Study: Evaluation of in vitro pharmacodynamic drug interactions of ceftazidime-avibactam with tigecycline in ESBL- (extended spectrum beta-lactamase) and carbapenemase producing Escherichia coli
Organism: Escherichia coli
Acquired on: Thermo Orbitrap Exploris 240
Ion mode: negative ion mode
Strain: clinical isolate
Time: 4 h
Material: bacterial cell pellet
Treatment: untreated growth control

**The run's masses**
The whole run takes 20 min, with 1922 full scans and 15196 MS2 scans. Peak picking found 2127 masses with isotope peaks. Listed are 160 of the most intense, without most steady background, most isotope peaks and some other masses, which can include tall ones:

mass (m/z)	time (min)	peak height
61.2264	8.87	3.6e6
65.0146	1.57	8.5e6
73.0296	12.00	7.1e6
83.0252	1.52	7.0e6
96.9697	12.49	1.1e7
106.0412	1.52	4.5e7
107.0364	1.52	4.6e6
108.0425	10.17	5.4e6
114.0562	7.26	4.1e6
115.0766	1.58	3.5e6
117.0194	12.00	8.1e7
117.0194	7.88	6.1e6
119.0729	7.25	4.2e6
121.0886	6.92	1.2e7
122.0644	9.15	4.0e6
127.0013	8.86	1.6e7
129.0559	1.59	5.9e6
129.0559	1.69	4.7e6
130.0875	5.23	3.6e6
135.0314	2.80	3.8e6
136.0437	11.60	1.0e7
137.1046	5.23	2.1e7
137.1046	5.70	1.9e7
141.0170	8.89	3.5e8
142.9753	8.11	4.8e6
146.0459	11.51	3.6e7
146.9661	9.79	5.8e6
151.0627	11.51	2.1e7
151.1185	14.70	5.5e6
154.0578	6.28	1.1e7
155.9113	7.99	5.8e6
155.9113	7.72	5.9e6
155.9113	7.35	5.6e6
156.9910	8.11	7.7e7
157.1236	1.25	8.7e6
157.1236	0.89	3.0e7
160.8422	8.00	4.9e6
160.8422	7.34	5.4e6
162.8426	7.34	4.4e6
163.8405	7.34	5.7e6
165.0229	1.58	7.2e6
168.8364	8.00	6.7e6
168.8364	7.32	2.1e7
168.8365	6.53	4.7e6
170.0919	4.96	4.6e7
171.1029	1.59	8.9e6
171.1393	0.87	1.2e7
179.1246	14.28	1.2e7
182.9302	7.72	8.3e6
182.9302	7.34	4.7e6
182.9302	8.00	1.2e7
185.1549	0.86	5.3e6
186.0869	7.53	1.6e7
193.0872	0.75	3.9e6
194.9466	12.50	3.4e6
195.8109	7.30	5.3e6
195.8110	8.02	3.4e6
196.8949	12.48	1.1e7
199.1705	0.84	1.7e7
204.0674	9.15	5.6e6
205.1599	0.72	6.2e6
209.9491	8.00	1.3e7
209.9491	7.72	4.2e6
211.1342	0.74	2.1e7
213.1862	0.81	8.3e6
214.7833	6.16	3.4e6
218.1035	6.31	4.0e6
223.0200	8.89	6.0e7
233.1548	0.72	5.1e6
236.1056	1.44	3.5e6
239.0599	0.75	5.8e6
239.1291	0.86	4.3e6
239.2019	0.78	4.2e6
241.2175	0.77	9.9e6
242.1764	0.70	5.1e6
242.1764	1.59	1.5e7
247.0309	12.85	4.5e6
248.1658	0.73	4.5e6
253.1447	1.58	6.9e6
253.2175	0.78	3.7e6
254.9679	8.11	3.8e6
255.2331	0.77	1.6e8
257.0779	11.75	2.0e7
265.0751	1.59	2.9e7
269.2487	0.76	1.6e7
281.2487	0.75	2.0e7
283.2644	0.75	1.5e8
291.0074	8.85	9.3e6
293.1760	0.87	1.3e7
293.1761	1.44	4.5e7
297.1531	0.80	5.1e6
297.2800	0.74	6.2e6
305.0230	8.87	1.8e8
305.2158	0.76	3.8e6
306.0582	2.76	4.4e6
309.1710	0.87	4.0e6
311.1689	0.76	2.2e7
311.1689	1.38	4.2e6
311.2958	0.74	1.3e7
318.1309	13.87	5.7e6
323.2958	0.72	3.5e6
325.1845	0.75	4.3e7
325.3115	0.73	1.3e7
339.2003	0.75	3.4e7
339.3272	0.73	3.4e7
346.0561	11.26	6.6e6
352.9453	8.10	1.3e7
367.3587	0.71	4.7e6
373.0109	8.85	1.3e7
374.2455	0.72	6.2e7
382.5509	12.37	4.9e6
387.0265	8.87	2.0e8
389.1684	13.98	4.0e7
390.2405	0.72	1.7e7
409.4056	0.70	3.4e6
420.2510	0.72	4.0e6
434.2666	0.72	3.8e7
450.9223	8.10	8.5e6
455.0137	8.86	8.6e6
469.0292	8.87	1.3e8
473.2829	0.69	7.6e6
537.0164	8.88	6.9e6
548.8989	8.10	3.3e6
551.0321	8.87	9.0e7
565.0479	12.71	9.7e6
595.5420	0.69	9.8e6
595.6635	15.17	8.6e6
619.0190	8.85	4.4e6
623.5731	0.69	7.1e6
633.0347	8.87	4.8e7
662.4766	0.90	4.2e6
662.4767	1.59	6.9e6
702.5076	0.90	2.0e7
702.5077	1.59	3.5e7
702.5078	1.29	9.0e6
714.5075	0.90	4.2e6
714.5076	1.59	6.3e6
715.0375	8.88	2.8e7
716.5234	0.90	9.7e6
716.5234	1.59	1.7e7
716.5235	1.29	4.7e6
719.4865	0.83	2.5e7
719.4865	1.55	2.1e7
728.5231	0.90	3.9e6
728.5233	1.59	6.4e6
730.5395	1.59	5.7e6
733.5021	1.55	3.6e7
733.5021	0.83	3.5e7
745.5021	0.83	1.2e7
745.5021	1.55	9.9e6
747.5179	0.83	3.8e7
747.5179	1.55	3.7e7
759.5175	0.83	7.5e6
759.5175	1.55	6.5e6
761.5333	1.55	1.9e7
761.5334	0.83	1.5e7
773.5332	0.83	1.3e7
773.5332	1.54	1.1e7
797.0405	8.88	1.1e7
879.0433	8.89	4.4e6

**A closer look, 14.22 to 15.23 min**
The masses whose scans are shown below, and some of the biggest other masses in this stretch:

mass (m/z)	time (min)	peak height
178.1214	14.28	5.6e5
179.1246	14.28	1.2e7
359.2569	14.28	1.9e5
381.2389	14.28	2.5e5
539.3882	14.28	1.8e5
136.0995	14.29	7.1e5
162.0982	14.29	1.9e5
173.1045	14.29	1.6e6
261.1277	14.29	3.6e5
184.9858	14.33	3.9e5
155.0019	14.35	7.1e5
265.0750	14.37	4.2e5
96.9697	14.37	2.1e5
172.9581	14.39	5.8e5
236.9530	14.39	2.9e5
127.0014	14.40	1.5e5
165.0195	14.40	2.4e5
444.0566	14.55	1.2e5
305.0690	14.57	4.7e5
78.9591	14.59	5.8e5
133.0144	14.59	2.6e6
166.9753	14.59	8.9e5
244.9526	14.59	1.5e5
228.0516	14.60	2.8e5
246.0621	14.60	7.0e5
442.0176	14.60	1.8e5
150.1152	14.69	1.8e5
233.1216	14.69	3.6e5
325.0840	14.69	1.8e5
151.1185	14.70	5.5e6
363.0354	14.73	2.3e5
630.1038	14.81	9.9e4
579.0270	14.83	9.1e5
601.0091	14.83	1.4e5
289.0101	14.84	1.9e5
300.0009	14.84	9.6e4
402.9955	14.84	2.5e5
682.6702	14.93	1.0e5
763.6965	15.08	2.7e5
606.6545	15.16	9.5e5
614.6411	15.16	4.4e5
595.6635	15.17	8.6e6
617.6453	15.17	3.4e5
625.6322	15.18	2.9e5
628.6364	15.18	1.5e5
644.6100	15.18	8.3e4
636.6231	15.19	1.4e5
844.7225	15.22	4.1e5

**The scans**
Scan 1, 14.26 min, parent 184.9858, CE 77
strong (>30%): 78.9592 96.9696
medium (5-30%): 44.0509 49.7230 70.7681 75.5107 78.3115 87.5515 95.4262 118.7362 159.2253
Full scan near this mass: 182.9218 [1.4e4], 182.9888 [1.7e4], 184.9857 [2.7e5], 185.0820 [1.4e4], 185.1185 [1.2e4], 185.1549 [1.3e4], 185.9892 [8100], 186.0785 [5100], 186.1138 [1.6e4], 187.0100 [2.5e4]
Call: [M-H]- of C3H7O7P; best candidate, uncertain: 2-phosphoglyceric acid, O=C(O)C(CO)OP(=O)(O)O. (p = 0.52).
Fragment ions:
78.9592 = O3P-
96.9696 = H2O4P- (loss of C3H4O3)
Ranked candidates for C3H7O7P [M-H]-:
2-phosphoglyceric acid, O=C(O)C(CO)OP(=O)(O)O 0.52
3-phosphoglyceric acid, O=C(O)C(O)COP(=O)(O)O 0.25
phosphono 2,3-dihydroxypropanoate, O=C(OP(=O)(O)O)C(O)CO 0.07
other 0.16

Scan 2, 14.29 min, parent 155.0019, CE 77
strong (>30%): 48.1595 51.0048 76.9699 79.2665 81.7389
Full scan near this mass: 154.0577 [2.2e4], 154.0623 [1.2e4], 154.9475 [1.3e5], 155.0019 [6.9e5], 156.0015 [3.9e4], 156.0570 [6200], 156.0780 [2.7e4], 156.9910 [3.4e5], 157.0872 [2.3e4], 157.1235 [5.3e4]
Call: Composition C3H7O5S-; not identified further. A better scan would help confirm this.

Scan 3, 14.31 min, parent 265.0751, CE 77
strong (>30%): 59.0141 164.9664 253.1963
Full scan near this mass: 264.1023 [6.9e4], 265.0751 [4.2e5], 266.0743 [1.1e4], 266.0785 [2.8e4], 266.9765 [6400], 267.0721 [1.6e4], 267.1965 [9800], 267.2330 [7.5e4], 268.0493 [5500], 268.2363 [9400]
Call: Ion formula probably C10H17O6S-. (p = 0.52).
Fragment ions:
59.0141 = C2H3O2-

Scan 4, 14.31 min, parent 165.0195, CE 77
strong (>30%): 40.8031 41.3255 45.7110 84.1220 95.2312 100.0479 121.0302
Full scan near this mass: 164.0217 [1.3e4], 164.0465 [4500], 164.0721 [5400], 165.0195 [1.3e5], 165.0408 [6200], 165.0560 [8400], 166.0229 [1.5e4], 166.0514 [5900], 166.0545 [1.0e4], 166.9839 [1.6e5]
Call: Composition C8H5O4-; not identified further. A better scan would help confirm this. Some main peaks are unassigned, so the spectrum may be mixed.

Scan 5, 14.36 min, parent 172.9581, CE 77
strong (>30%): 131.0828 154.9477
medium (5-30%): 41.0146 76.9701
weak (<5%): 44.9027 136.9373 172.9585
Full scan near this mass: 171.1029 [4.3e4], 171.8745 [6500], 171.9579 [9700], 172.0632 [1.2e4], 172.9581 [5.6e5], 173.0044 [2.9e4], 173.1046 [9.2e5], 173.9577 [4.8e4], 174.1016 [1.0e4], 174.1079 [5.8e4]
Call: Composition C2H5O5S2-; not identified further. A better scan would help confirm this. Some main peaks are unassigned, so the spectrum may be mixed. The spectrum may be mixed.

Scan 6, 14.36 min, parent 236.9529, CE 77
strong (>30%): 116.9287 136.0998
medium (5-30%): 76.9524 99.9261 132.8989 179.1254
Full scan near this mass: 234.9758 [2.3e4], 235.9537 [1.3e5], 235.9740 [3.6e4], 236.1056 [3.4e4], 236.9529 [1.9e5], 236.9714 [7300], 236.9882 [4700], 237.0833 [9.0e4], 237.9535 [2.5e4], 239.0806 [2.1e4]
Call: Reads as inorganic or metal-containing ion. A better scan would help confirm this. (p = 0.78)

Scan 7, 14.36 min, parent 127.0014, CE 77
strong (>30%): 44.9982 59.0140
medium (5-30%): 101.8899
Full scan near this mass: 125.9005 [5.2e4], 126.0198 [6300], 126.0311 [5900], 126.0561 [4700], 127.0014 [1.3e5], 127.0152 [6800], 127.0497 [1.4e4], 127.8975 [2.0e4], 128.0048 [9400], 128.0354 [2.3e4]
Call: Probably not a sample metabolite as such: salt cluster ion, C3H4O4Na-. A better scan would help confirm this. (p = 0.95)

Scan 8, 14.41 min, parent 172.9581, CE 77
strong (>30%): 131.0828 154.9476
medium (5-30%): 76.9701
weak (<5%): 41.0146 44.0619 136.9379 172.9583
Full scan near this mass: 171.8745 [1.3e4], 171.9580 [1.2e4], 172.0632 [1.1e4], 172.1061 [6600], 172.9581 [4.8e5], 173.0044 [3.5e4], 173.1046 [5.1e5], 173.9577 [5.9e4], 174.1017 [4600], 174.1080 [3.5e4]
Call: Composition C2H5O5S2-; not identified further. A better scan would help confirm this. (p = 0.92) The spectrum may be mixed.
Fragment ions:
76.9701 = CHO2S- (loss of CH4O3S)
136.9379 = C2HO3S2- (loss of 2 H2O)
154.9476 = C2H3O4S2- (loss of H2O)
172.9583 = C2H5O5S2- precursor

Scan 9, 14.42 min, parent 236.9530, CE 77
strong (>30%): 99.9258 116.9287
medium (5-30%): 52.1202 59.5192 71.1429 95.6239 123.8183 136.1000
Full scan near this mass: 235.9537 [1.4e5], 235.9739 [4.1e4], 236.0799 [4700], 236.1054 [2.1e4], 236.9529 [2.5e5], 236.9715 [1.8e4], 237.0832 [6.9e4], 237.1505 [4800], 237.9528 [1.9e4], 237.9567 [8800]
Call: Reads as inorganic or metal-containing ion. A better scan would help confirm this. (p = 0.78)

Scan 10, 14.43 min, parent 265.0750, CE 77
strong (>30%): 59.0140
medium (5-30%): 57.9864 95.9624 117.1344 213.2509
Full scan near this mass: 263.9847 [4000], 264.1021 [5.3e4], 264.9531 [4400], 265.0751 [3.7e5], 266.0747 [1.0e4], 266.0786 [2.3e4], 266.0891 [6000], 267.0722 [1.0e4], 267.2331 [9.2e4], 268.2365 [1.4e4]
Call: Ion formula probably C10H17O6S-. A better scan would help confirm this. (p = 0.88).
Fragment ions:
59.0140 = C2H3O2-

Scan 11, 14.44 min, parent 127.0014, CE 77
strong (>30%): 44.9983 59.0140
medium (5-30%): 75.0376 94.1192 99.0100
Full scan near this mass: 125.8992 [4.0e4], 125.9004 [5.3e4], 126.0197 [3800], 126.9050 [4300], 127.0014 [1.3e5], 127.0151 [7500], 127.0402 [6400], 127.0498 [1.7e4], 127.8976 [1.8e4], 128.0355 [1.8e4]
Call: Probably not a sample metabolite as such: salt cluster ion, C3H4O4Na-. A better scan would help confirm this. (p = 0.95)

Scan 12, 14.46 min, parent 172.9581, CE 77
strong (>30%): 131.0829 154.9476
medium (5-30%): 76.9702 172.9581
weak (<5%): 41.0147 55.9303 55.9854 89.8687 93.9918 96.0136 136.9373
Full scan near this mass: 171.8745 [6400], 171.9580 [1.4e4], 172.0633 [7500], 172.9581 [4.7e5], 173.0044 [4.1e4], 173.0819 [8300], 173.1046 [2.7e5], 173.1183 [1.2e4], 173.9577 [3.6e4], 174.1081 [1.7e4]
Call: Composition C2H5O5S2-; not identified further. A better scan would help confirm this. (p = 0.92).
Fragment ions:
76.9702 = CHO2S- (loss of CH4O3S)
136.9373 = C2HO3S2- (loss of 2 H2O)
154.9476 = C2H3O4S2- (loss of H2O)
172.9581 = C2H5O5S2- precursor

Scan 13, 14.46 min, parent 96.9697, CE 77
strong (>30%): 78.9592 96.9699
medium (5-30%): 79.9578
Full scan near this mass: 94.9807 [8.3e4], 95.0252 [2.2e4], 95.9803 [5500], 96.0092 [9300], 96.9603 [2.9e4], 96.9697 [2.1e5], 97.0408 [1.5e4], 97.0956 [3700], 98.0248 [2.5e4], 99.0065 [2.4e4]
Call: Ion formula probably CH2ClO3-. A better scan would help confirm this. (p = 0.89).
Fragment ions:
78.9592 = CClO2- (loss of H2O)
96.9699 = CH2ClO3- precursor
Ranked candidates for CH3ClO3 [M-H]-:
chloromethanetriol, OC(O)(O)Cl 0.21
other 0.79

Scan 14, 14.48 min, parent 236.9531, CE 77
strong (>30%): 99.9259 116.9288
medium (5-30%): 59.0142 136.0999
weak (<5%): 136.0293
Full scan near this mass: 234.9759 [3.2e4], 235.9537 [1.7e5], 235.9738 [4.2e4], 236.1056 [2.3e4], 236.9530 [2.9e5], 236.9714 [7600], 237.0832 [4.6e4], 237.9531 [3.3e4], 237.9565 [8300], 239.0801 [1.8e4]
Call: Reads as inorganic or metal-containing ion. A better scan would help confirm this. (p = 0.78)

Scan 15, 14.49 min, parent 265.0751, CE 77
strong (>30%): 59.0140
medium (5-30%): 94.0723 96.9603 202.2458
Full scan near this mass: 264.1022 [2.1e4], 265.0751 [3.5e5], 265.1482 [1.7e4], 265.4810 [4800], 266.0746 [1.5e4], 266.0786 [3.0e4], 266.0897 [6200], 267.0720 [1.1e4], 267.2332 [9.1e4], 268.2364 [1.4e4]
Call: Ion formula probably C10H17O6S-. (p = 0.83).
Fragment ions:
59.0140 = C2H3O2-
96.9603 = HO4S-

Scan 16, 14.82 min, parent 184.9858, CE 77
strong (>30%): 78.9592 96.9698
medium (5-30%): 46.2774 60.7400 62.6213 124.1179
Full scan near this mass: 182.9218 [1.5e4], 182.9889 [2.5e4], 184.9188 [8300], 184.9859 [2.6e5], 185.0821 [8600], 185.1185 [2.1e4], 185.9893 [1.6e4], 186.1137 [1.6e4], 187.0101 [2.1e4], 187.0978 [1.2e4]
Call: Tentatively 3-phosphoglyceric acid, O=C(O)C(O)COP(=O)(O)O or a related isomer (C3H7O7P, [M-H]-). (p = 0.52).
Fragment ions:
78.9592 = O3P-
96.9698 = H2O4P- (loss of C3H4O3)
Ranked candidates for C3H7O7P [M-H]-:
3-phosphoglyceric acid, O=C(O)C(O)COP(=O)(O)O 0.48
2-phosphoglyceric acid, O=C(O)C(CO)OP(=O)(O)O 0.24
(3-hydroperoxy-2-oxopropyl) dihydrogen phosphate, O=C(COO)COP(=O)(O)O 0.05
other 0.23

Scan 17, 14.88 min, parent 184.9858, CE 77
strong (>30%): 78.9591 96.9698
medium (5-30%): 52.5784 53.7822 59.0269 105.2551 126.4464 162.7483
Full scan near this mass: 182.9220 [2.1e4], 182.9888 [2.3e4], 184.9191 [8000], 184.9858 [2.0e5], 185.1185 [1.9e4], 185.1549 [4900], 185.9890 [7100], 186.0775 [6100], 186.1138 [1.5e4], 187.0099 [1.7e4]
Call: Likely formula C3H7O7P ([M-H]-, ion C3H6O7P-). (p = 0.97).
Fragment ions:
78.9591 = O3P-
96.9698 = H2O4P- (loss of C3H4O3)
Ranked candidates for C3H7O7P [M-H]-:
3-phosphoglyceric acid, O=C(O)C(O)COP(=O)(O)O 0.21
2-phosphoglyceric acid, O=C(O)C(CO)OP(=O)(O)O 0.11
other 0.68

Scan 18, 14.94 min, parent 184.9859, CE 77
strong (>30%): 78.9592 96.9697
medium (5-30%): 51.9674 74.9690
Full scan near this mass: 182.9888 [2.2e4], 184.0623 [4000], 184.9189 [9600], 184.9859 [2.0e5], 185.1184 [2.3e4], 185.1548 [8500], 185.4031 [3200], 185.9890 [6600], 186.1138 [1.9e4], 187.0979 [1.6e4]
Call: Tentatively 2-phosphoglyceric acid, O=C(O)C(CO)OP(=O)(O)O or a related isomer (C3H7O7P, [M-H]-). (p = 0.58).
Fragment ions:
78.9592 = O3P-
96.9697 = H2O4P- (loss of C3H4O3)

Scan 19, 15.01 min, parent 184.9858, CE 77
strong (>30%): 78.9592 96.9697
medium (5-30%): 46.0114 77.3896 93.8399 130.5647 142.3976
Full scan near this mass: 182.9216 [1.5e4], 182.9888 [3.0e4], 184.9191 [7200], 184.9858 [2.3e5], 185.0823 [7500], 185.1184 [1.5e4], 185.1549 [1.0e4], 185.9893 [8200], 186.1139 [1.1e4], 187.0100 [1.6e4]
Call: Tentatively 3-phosphoglyceric acid, O=C(O)C(O)COP(=O)(O)O or a related isomer (C3H7O7P, [M-H]-). (p = 0.52).
Fragment ions:
78.9592 = O3P-
96.9697 = H2O4P- (loss of C3H4O3)
Ranked candidates for C3H7O7P [M-H]-:
3-phosphoglyceric acid, O=C(O)C(O)COP(=O)(O)O 0.48
2-phosphoglyceric acid, O=C(O)C(CO)OP(=O)(O)O 0.22
(1,3-dihydroxy-2-oxopropyl) dihydrogen phosphate, O=C(CO)C(O)OP(=O)(O)O 0.04
other 0.26

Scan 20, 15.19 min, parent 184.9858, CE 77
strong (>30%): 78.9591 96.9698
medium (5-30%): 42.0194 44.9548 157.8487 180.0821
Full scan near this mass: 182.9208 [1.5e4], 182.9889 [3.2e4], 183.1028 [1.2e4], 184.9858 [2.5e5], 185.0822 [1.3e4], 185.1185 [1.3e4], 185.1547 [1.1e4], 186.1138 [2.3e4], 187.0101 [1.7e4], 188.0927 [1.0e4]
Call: Likely formula C3H7O7P ([M-H]-, ion C3H6O7P-). (p = 0.98).
Fragment ions:
78.9591 = O3P-
96.9698 = H2O4P- (loss of C3H4O3)

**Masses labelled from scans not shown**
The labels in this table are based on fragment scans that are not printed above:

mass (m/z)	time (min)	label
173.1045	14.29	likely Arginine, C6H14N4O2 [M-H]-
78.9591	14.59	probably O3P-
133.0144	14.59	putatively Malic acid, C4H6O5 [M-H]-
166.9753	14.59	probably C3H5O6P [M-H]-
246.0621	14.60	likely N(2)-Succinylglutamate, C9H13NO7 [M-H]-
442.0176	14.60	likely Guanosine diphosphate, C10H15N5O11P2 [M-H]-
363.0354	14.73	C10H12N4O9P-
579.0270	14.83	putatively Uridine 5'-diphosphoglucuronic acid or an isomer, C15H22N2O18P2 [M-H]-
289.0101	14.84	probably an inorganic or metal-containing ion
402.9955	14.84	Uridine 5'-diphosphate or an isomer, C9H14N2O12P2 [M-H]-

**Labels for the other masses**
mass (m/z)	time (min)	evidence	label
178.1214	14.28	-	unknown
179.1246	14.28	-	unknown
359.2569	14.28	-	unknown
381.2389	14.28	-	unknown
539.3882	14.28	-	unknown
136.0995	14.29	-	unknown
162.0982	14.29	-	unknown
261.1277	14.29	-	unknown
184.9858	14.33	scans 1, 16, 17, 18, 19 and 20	tentatively 2-phosphoglyceric acid, C3H7O7P [M-H]-
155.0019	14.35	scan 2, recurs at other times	probably C3H7O5S- (perhaps background, or a peak's tail)
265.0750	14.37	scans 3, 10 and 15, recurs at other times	tentatively C10H17O6S- (perhaps background, or a peak's tail)
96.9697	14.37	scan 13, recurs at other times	tentatively CH2ClO3- (perhaps background, or a peak's tail)
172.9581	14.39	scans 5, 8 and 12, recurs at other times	probably C2H5O5S2- (the spectrum may be mixed) (perhaps background, or a peak's tail)
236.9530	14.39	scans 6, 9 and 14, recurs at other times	probably an inorganic or metal-containing ion (perhaps background, or a peak's tail)
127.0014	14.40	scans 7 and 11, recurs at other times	probably a salt cluster ion (perhaps background, or a peak's tail)
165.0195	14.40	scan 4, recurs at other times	probably C8H5O4- (the spectrum may be mixed) (perhaps background, or a peak's tail)
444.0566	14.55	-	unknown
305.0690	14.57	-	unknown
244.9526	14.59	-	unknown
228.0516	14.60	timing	probably [M-H-H2O]- of the molecule that gives 246.0621 (likely N(2)-Succinylglutamate)
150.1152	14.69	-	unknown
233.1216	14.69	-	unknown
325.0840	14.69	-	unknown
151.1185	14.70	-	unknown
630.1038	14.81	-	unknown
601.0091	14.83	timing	probably [M+Na-2H]- of the molecule that gives 579.0270 (putatively Uridine 5'-diphosphoglucuronic acid or an isomer)
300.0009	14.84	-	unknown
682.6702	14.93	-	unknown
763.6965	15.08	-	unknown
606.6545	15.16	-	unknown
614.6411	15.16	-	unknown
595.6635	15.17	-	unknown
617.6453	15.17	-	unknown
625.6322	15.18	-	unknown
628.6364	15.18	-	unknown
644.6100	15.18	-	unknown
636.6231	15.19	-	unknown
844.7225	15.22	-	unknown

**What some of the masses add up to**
- At 14.60 min, 2 masses probably come from one molecule, likely N(2)-Succinylglutamate (C9H13NO7): 246.0621 [M-H]- and 228.0516 [M-H-H2O]-.
- At 14.83 min, 2 masses probably come from one molecule, putatively Uridine 5'-diphosphoglucuronic acid or an isomer (C15H22N2O18P2): 579.0270 [M-H]- and 601.0091 [M+Na-2H]-.